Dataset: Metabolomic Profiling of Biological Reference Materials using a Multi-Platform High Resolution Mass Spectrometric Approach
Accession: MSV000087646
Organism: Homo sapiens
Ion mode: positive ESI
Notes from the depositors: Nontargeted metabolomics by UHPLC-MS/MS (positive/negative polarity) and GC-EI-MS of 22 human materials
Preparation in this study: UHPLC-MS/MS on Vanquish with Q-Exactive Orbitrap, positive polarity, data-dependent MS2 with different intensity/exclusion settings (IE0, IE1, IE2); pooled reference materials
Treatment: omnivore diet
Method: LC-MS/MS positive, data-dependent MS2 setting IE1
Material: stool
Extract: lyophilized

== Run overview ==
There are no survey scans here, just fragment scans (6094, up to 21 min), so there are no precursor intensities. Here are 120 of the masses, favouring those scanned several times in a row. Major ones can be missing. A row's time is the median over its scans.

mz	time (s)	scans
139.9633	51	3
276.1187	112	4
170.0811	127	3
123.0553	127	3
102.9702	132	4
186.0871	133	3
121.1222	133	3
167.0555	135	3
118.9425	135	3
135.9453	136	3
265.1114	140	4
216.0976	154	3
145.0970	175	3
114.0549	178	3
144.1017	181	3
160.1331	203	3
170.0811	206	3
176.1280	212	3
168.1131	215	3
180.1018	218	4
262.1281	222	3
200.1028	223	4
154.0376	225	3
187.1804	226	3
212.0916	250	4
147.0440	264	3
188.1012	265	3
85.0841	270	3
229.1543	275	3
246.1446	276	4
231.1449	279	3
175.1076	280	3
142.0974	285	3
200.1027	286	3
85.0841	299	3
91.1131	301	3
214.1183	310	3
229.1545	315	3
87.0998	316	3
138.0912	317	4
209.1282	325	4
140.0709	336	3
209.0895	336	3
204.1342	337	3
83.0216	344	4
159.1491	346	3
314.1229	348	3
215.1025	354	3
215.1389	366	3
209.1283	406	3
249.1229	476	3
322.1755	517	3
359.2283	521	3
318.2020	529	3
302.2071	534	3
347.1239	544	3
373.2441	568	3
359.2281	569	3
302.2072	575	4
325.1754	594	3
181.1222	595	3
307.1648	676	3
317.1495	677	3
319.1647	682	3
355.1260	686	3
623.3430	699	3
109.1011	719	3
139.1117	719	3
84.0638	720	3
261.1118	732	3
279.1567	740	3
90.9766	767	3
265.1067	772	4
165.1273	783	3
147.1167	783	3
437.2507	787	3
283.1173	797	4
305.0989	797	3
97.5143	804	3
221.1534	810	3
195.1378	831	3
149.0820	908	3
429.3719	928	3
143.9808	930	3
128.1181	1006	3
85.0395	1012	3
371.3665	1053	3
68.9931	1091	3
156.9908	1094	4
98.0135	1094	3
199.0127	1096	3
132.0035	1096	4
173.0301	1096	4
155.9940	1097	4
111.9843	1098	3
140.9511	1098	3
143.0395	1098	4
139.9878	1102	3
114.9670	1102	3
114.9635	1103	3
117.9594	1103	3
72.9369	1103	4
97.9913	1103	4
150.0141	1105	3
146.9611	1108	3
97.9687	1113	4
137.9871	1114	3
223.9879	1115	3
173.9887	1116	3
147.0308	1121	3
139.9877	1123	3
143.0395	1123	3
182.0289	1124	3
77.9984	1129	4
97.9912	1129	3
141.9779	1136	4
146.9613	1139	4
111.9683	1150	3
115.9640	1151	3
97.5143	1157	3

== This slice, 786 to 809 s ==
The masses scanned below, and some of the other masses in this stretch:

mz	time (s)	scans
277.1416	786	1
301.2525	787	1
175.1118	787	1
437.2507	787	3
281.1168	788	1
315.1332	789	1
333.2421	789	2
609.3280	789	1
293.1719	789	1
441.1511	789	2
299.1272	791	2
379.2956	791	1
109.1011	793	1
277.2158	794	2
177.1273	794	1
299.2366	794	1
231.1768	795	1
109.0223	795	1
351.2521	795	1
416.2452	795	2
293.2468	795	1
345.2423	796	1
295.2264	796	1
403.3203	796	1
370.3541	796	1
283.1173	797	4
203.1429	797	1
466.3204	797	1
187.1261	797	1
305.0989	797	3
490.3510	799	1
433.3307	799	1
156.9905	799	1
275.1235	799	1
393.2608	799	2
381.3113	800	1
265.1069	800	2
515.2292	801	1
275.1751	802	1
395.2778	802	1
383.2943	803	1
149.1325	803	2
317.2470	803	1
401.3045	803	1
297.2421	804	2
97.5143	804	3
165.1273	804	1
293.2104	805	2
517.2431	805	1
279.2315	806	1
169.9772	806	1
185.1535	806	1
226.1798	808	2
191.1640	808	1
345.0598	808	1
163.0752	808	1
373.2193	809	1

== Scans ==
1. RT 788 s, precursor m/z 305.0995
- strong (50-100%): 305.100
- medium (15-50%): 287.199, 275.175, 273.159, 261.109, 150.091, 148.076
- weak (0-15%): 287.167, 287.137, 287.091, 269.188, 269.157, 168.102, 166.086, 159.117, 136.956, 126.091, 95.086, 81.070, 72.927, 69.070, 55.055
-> Tentative composition C14H18NaO6+. A better scan would help confirm this.

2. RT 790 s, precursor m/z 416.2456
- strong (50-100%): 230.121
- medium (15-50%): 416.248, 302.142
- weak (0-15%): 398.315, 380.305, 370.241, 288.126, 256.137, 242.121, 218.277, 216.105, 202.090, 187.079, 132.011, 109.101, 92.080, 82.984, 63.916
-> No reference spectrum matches. Tentative formulas, best first: C21H38NO5S+ 0.89. Top candidate: [M+H]+ of C21H37NO5S. Under C21H38NO5S+: assigned product ions: 302.142 C14H24NO4S+, 288.126 C13H22NO4S+, 230.121 C11H20NO2S+, 216.105 C10H18NO2S+, 187.079 C9H15O2S+, 132.011 C4H6NO2S+.

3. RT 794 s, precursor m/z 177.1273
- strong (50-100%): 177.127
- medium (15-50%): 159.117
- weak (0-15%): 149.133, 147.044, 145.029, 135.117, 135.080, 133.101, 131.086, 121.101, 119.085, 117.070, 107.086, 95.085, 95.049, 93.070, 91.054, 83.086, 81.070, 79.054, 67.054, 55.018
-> Composition C12H17O+; not identified further. Estimated probability 1.00.
Annotated peaks: m/z 177.127 C12H17O+ (precursor); m/z 159.117 C12H15+; m/z 149.133 C11H17+; m/z 135.117 C10H15+; m/z 135.080 C9H11O+; m/z 133.101 C10H13+; m/z 131.086 C10H11+; m/z 121.101 C9H13+; m/z 119.085 C9H11+; m/z 117.070 C9H9+; m/z 107.086 C8H11+; m/z 95.085 C7H11+; m/z 95.049 C6H7O+; m/z 93.070 C7H9+; m/z 91.054 C7H7+; m/z 83.086 C6H11+; m/z 81.070 C6H9+; m/z 79.054 C6H7+; m/z 67.054 C5H7+; m/z 55.018 C3H3O+

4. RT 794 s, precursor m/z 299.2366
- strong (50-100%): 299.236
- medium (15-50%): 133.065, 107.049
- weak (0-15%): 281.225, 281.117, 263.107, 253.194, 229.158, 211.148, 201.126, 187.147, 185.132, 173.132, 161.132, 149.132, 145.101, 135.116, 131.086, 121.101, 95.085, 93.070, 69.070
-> Composition C21H31O+; not identified further. Estimated probability 1.00.
Annotated peaks: m/z 299.236 C21H31O+ (precursor); m/z 281.225 C21H29+; m/z 229.158 C16H21O+; m/z 211.148 C16H19+; m/z 201.126 C14H17O+; m/z 187.147 C14H19+; m/z 185.132 C14H17+; m/z 173.132 C13H17+; m/z 161.132 C12H17+; m/z 149.132 C11H17+; m/z 145.101 C11H13+; m/z 135.116 C10H15+; m/z 133.065 C9H9O+; m/z 131.086 C10H11+; m/z 121.101 C9H13+; m/z 107.049 C7H7O+; m/z 95.085 C7H11+; m/z 93.070 C7H9+; m/z 69.070 C5H9+

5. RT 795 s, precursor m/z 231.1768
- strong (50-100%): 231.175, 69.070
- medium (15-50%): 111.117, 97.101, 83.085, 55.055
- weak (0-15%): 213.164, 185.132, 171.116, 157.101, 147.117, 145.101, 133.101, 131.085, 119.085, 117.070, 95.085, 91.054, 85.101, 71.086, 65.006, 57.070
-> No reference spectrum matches. Tentative formulas, best first: C13H27OS+ 0.29. Low-mass fragments fit 111.117 C8H15+, 97.101 C7H13+, 85.101 C6H13+, 83.085 C6H11+, 71.086 C5H11+, 69.070 C5H9+, 57.070 C4H9+, 55.055 C4H7+.

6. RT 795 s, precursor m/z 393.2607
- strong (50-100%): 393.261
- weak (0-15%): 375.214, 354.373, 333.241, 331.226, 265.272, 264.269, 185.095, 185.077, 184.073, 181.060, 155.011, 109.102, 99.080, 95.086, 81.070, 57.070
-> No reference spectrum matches. Formula: undetermined. Precursor loses C2H4O2 to 333.241. Low-mass fragments fit 99.080 C6H11O+, 95.086 C7H11+, 81.070 C6H9+, 57.070 C4H9+.

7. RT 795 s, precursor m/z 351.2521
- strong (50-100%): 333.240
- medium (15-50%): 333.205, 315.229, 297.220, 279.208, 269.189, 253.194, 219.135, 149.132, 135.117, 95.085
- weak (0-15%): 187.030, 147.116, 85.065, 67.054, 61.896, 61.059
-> Likely formula C21H34O4 ([M+H]+, ion C21H35O4+).

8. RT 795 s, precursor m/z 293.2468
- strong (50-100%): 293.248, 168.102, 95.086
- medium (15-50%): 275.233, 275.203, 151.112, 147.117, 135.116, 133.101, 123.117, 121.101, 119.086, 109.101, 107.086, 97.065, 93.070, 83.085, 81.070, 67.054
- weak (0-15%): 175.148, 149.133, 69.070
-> Composition C19H33O2+; not identified further. Estimated probability 0.93.
Annotated peaks: m/z 293.248 C19H33O2+ (precursor); m/z 175.148 C13H19+; m/z 151.112 C10H15O+; m/z 149.133 C11H17+; m/z 147.117 C11H15+; m/z 135.116 C10H15+; m/z 133.101 C10H13+; m/z 123.117 C9H15+; m/z 121.101 C9H13+; m/z 119.086 C9H11+; m/z 109.101 C8H13+; m/z 107.086 C8H11+; m/z 97.065 C6H9O+; m/z 95.086 C7H11+; m/z 93.070 C7H9+; m/z 83.085 C6H11+; m/z 81.070 C6H9+; m/z 69.070 C5H9+; m/z 67.054 C5H7+

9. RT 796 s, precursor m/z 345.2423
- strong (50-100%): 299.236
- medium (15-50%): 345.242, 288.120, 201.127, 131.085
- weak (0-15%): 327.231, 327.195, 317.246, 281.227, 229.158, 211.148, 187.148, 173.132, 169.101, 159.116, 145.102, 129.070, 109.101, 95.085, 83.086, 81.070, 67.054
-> Composition C22H33O3+; not identified further. Estimated probability 0.99.
Annotated peaks: m/z 345.242 C22H33O3+ (precursor); m/z 327.231 C22H31O2+; m/z 299.236 C21H31O+; m/z 281.227 C21H29+; m/z 229.158 C16H21O+; m/z 211.148 C16H19+; m/z 201.127 C14H17O+; m/z 187.148 C14H19+; m/z 173.132 C13H17+; m/z 169.101 C13H13+; m/z 159.116 C12H15+; m/z 145.102 C11H13+; m/z 131.085 C10H11+; m/z 129.070 C10H9+; m/z 109.101 C8H13+; m/z 95.085 C7H11+; m/z 83.086 C6H11+; m/z 81.070 C6H9+; m/z 67.054 C5H7+

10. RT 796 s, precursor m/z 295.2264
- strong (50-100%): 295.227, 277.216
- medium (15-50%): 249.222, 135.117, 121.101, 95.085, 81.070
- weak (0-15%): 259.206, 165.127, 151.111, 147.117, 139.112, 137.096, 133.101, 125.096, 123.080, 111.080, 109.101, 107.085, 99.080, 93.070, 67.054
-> Composition C18H31O3+; not identified further. Estimated probability 1.00.
Annotated peaks: m/z 295.227 C18H31O3+ (precursor); m/z 277.216 C18H29O2+; m/z 259.206 C18H27O+; m/z 249.222 C17H29O+; m/z 165.127 C11H17O+; m/z 151.111 C10H15O+; m/z 147.117 C11H15+; m/z 139.112 C9H15O+; m/z 137.096 C9H13O+; m/z 135.117 C10H15+; m/z 133.101 C10H13+; m/z 125.096 C8H13O+; m/z 123.080 C8H11O+; m/z 121.101 C9H13+; m/z 111.080 C7H11O+; m/z 109.101 C8H13+; m/z 107.085 C8H11+; m/z 99.080 C6H11O+; m/z 95.085 C7H11+; m/z 93.070 C7H9+; m/z 81.070 C6H9+; m/z 67.054 C5H7+

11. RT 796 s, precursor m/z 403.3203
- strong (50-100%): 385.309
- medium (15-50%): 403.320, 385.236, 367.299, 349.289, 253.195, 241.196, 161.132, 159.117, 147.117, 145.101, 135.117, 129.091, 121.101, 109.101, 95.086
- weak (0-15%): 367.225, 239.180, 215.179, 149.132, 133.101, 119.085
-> Composition C26H43O3+; not identified further. Estimated probability 1.00. Likely class: Steroids and steroid derivatives.
Annotated peaks: m/z 403.320 C26H43O3+ (precursor); m/z 385.309 C26H41O2+; m/z 367.299 C26H39O+; m/z 349.289 C26H37+; m/z 215.179 C16H23+; m/z 161.132 C12H17+; m/z 159.117 C12H15+; m/z 149.132 C11H17+; m/z 147.117 C11H15+; m/z 145.101 C11H13+; m/z 135.117 C10H15+; m/z 133.101 C10H13+; m/z 129.091 C7H13O2+; m/z 121.101 C9H13+; m/z 119.085 C9H11+; m/z 109.101 C8H13+; m/z 95.086 C7H11+

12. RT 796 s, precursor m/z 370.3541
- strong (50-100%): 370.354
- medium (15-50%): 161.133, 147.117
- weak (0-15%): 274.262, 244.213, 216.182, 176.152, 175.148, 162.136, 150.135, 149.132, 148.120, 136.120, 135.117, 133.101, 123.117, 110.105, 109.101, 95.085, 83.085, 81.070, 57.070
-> Tentative composition C27H45+. The selected precursor is its M+1 isotope peak. Estimated probability 0.88.

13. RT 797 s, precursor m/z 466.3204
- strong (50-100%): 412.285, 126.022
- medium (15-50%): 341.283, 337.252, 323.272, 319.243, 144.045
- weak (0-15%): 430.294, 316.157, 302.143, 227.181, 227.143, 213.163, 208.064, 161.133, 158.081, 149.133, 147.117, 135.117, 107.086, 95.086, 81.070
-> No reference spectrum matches. Formula: undetermined. Low-mass fragments fit 161.133 C12H17+, 158.081 C7H12NO3+, 149.133 C11H17+, 147.117 C11H15+, 135.117 C10H15+, 107.086 C8H11+, 95.086 C7H11+, 81.070 C6H9+.

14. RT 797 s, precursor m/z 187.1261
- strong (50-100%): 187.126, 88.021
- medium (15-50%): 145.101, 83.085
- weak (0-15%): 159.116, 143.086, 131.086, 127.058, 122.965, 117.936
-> Tentatively 3-cyclohexyl-1,1-dimethylthiourea, CN(C)C(=S)NC1CCCCC1 (C9H18N2S, [M+H]+). Estimated probability 0.55.
Structure candidates for C9H18N2S [M+H]+, most likely first: 3-cyclohexyl-1,1-dimethylthiourea, CN(C)C(=S)NC1CCCCC1 0.55; not listed 0.45
Annotated peaks: m/z 187.126 C9H19N2S+ (precursor); m/z 127.058 C7H11S+; m/z 88.021 C3H6NS+; m/z 83.085 C6H11+

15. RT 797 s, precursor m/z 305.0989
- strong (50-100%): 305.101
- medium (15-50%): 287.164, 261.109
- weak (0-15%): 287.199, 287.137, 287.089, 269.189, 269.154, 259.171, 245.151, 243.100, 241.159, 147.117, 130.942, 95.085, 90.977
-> Tentative composition C14H18NaO6+.

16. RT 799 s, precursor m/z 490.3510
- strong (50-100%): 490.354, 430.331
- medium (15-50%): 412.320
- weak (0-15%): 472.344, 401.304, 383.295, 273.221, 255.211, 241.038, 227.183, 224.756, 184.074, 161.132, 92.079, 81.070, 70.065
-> Composition C29H48NO5+; not identified further. Estimated probability 0.99. Likely class: Steroids and steroid derivatives.
Annotated peaks: m/z 490.354 C29H48NO5+ (precursor); m/z 430.331 C27H44NO3+; m/z 412.320 C27H42NO2+; m/z 383.295 C26H39O2+; m/z 273.221 C19H29O+; m/z 255.211 C19H27+

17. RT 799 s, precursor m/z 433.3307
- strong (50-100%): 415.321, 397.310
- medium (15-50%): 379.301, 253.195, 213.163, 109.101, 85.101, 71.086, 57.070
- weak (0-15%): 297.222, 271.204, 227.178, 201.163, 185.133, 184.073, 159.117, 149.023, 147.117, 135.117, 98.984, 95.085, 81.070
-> Composition C27H45O4+; not identified further. Estimated probability 1.00.
Annotated peaks: m/z 415.321 C27H43O3+; m/z 397.310 C27H41O2+; m/z 201.163 C15H21+; m/z 185.133 C14H17+; m/z 159.117 C12H15+; m/z 149.023 C8H5O3+; m/z 147.117 C11H15+; m/z 135.117 C10H15+; m/z 109.101 C8H13+; m/z 95.085 C7H11+; m/z 85.101 C6H13+; m/z 81.070 C6H9+; m/z 71.086 C5H11+; m/z 57.070 C4H9+

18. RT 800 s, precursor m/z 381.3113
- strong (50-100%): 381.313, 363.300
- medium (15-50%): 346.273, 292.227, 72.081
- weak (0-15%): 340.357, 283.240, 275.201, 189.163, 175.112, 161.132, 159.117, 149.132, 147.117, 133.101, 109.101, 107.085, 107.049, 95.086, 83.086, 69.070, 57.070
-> Composition C22H41N2O3+; not identified further. Estimated probability 0.99.
Structure candidates for C22H40N2O3 [M+H]+, most likely first: CCCCCC(O)C=CC1CCC(=O)C1CCCCC(=O)NCCCCN (in silico) 0.13; CCCCCC1(O)C(C)=C(C)C(=O)C1CCCCCC(=O)NCCCCN (in silico) 0.05; not listed 0.82
Annotated peaks: m/z 381.313 C22H41N2O3+ (precursor); m/z 363.300 C22H39N2O2+; m/z 346.273 C22H36NO2+; m/z 292.227 C18H30NO2+; m/z 175.112 C12H15O+; m/z 161.132 C12H17+; m/z 159.117 C12H15+; m/z 149.132 C11H17+; m/z 133.101 C10H13+; m/z 109.101 C8H13+; m/z 107.049 C7H7O+; m/z 95.086 C7H11+; m/z 72.081 C4H10N+; m/z 69.070 C5H9+

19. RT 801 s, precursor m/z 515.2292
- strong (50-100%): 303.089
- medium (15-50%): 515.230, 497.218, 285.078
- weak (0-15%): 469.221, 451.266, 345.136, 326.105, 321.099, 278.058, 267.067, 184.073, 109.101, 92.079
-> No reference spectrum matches. Tentative formulas, best first: C29H31N4O5+ 0.16. Precursor loses H2O to 497.218.

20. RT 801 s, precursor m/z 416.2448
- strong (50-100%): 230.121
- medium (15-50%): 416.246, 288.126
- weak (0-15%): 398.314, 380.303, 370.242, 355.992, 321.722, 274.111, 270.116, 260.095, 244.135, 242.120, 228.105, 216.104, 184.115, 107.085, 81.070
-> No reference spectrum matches. Tentative formulas, best first: C21H38NO5S+ 0.18.

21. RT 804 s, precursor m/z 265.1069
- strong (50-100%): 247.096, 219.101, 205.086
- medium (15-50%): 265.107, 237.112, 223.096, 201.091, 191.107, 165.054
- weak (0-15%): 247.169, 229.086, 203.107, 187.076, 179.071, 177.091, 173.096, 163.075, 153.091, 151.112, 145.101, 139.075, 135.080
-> Composition C14H17O5+; not identified further. Estimated probability 1.00.
Annotated peaks: m/z 265.107 C14H17O5+ (precursor); m/z 247.096 C14H15O4+; m/z 237.112 C13H17O4+; m/z 229.086 C14H13O3+; m/z 223.096 C12H15O4+; m/z 219.101 C13H15O3+; m/z 205.086 C12H13O3+; m/z 203.107 C13H15O2+; m/z 201.091 C13H13O2+; m/z 191.107 C12H15O2+; m/z 187.076 C12H11O2+; m/z 179.071 C10H11O3+; m/z 177.091 C11H13O2+; m/z 173.096 C12H13O+; m/z 165.054 C9H9O3+; m/z 163.075 C10H11O2+; m/z 153.091 C9H13O2+; m/z 151.112 C10H15O+; m/z 145.101 C11H13+; m/z 139.075 C8H11O2+; m/z 135.080 C9H11O+

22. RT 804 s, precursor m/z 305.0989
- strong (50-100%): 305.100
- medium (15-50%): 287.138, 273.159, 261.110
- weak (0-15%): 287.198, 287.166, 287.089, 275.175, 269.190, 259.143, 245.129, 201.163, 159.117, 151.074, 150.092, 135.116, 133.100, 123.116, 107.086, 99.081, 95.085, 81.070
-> Likely formula C14H18O6 ([M+Na]+, ion C14H18NaO6+). Estimated probability 0.91.
Annotated peaks: m/z 305.100 C14H18NaO6+ (precursor); m/z 287.089 C14H16NaO5+; m/z 261.110 C13H18NaO4+; m/z 159.117 C12H15+; m/z 151.074 C7H12NaO2+; m/z 135.116 C10H15+; m/z 133.100 C10H13+; m/z 123.116 C9H15+; m/z 107.086 C8H11+; m/z 99.081 C6H11O+; m/z 95.085 C7H11+; m/z 81.070 C6H9+

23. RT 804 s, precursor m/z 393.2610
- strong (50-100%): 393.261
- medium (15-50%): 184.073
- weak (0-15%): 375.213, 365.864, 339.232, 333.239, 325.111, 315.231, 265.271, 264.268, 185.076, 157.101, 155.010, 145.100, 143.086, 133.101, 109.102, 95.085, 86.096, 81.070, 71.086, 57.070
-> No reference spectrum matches. Formula: undetermined. Low-mass fragments fit 157.101 C12H13+, 143.086 C11H11+, 133.101 C10H13+, 95.085 C7H11+, 86.096 C5H12N+, 81.070 C6H9+, 71.086 C5H11+, 57.070 C4H9+.

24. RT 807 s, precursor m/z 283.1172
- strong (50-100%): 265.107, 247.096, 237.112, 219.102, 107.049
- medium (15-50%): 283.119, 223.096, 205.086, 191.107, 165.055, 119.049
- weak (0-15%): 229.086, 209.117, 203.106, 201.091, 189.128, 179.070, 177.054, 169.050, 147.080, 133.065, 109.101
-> Elutes with scan 22, and together they fit one molecule, C14H18O6, as [M+Na]+ there and [M+H]+ here. That would make the ion C14H19O6+.
Annotated peaks: m/z 283.119 C14H19O6+ (precursor); m/z 265.107 C14H17O5+; m/z 247.096 C14H15O4+; m/z 237.112 C13H17O4+; m/z 229.086 C14H13O3+; m/z 223.096 C12H15O4+; m/z 219.102 C13H15O3+; m/z 209.117 C12H17O3+; m/z 205.086 C12H13O3+; m/z 203.106 C13H15O2+; m/z 201.091 C13H13O2+; m/z 191.107 C12H15O2+; m/z 179.070 C10H11O3+; m/z 177.054 C10H9O3+; m/z 169.050 C8H9O4+; m/z 165.055 C9H9O3+; m/z 147.080 C10H11O+; m/z 133.065 C9H9O+; m/z 119.049 C8H7O+; m/z 109.101 C8H13+; m/z 107.049 C7H7O+

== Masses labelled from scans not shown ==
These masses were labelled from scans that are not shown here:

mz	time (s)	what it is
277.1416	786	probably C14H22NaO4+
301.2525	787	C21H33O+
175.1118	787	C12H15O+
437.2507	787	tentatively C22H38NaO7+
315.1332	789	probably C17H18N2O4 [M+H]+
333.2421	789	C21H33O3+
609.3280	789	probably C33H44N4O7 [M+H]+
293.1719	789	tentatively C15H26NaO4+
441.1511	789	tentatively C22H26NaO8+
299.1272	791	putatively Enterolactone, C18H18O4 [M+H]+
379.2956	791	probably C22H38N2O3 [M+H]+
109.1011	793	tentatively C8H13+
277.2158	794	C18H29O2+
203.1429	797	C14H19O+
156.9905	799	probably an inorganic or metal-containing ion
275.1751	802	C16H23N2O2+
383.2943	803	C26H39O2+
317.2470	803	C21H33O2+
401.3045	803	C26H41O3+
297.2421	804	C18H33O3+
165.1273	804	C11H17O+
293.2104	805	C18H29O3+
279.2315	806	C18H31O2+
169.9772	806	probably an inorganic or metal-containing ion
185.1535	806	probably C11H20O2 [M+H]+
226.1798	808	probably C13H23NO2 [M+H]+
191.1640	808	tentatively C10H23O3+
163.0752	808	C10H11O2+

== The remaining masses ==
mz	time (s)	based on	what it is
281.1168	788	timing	probably [M+H-H2O]+ of the molecule that gives 299.1272 (putatively Enterolactone)
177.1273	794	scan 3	C12H17O+
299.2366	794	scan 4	C21H31O+
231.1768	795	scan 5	unknown
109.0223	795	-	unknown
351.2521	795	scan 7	probably C21H34O4 [M+H]+
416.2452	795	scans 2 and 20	unknown
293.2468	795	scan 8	C19H33O2+
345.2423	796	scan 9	C22H33O3+
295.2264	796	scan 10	C18H31O3+
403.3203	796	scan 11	C26H43O3+
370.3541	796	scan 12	perhaps an isotope peak of C27H45+
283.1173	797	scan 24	probably C14H18O6 [M+H]+
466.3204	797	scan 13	unknown
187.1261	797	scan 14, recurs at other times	tentatively 3-cyclohexyl-1,1-dimethylthiourea, C9H18N2S [M+H]+ (perhaps background, or a peak's tail)
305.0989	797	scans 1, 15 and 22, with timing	probably [M+Na]+ of the molecule that gives 283.1173 (C14H18O6)
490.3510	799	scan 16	C29H48NO5+
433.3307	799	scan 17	C27H45O4+
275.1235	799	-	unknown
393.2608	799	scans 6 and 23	unknown
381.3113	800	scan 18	C22H41N2O3+
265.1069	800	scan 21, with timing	probably [M+H-H2O]+ of the molecule that gives 283.1173 (C14H18O6)
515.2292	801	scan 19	unknown
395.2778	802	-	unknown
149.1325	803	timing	probably [M+H-2H2O]+ of the molecule that gives 185.1535 (C11H20O2)
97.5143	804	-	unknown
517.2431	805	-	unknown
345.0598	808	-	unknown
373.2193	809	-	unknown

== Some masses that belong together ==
- At 791 s, 2 masses probably come from one molecule, putatively Enterolactone (C18H18O4): 299.1272 [M+H]+ and 281.1168 [M+H-H2O]+.
- At 797 s, 3 masses probably come from one molecule, C14H18O6: 283.1173 [M+H]+, 305.0989 [M+Na]+ and 265.1069 [M+H-H2O]+.
- At 806 s, 2 masses probably come from one molecule, C11H20O2: 185.1535 [M+H]+ and 149.1325 [M+H-2H2O]+.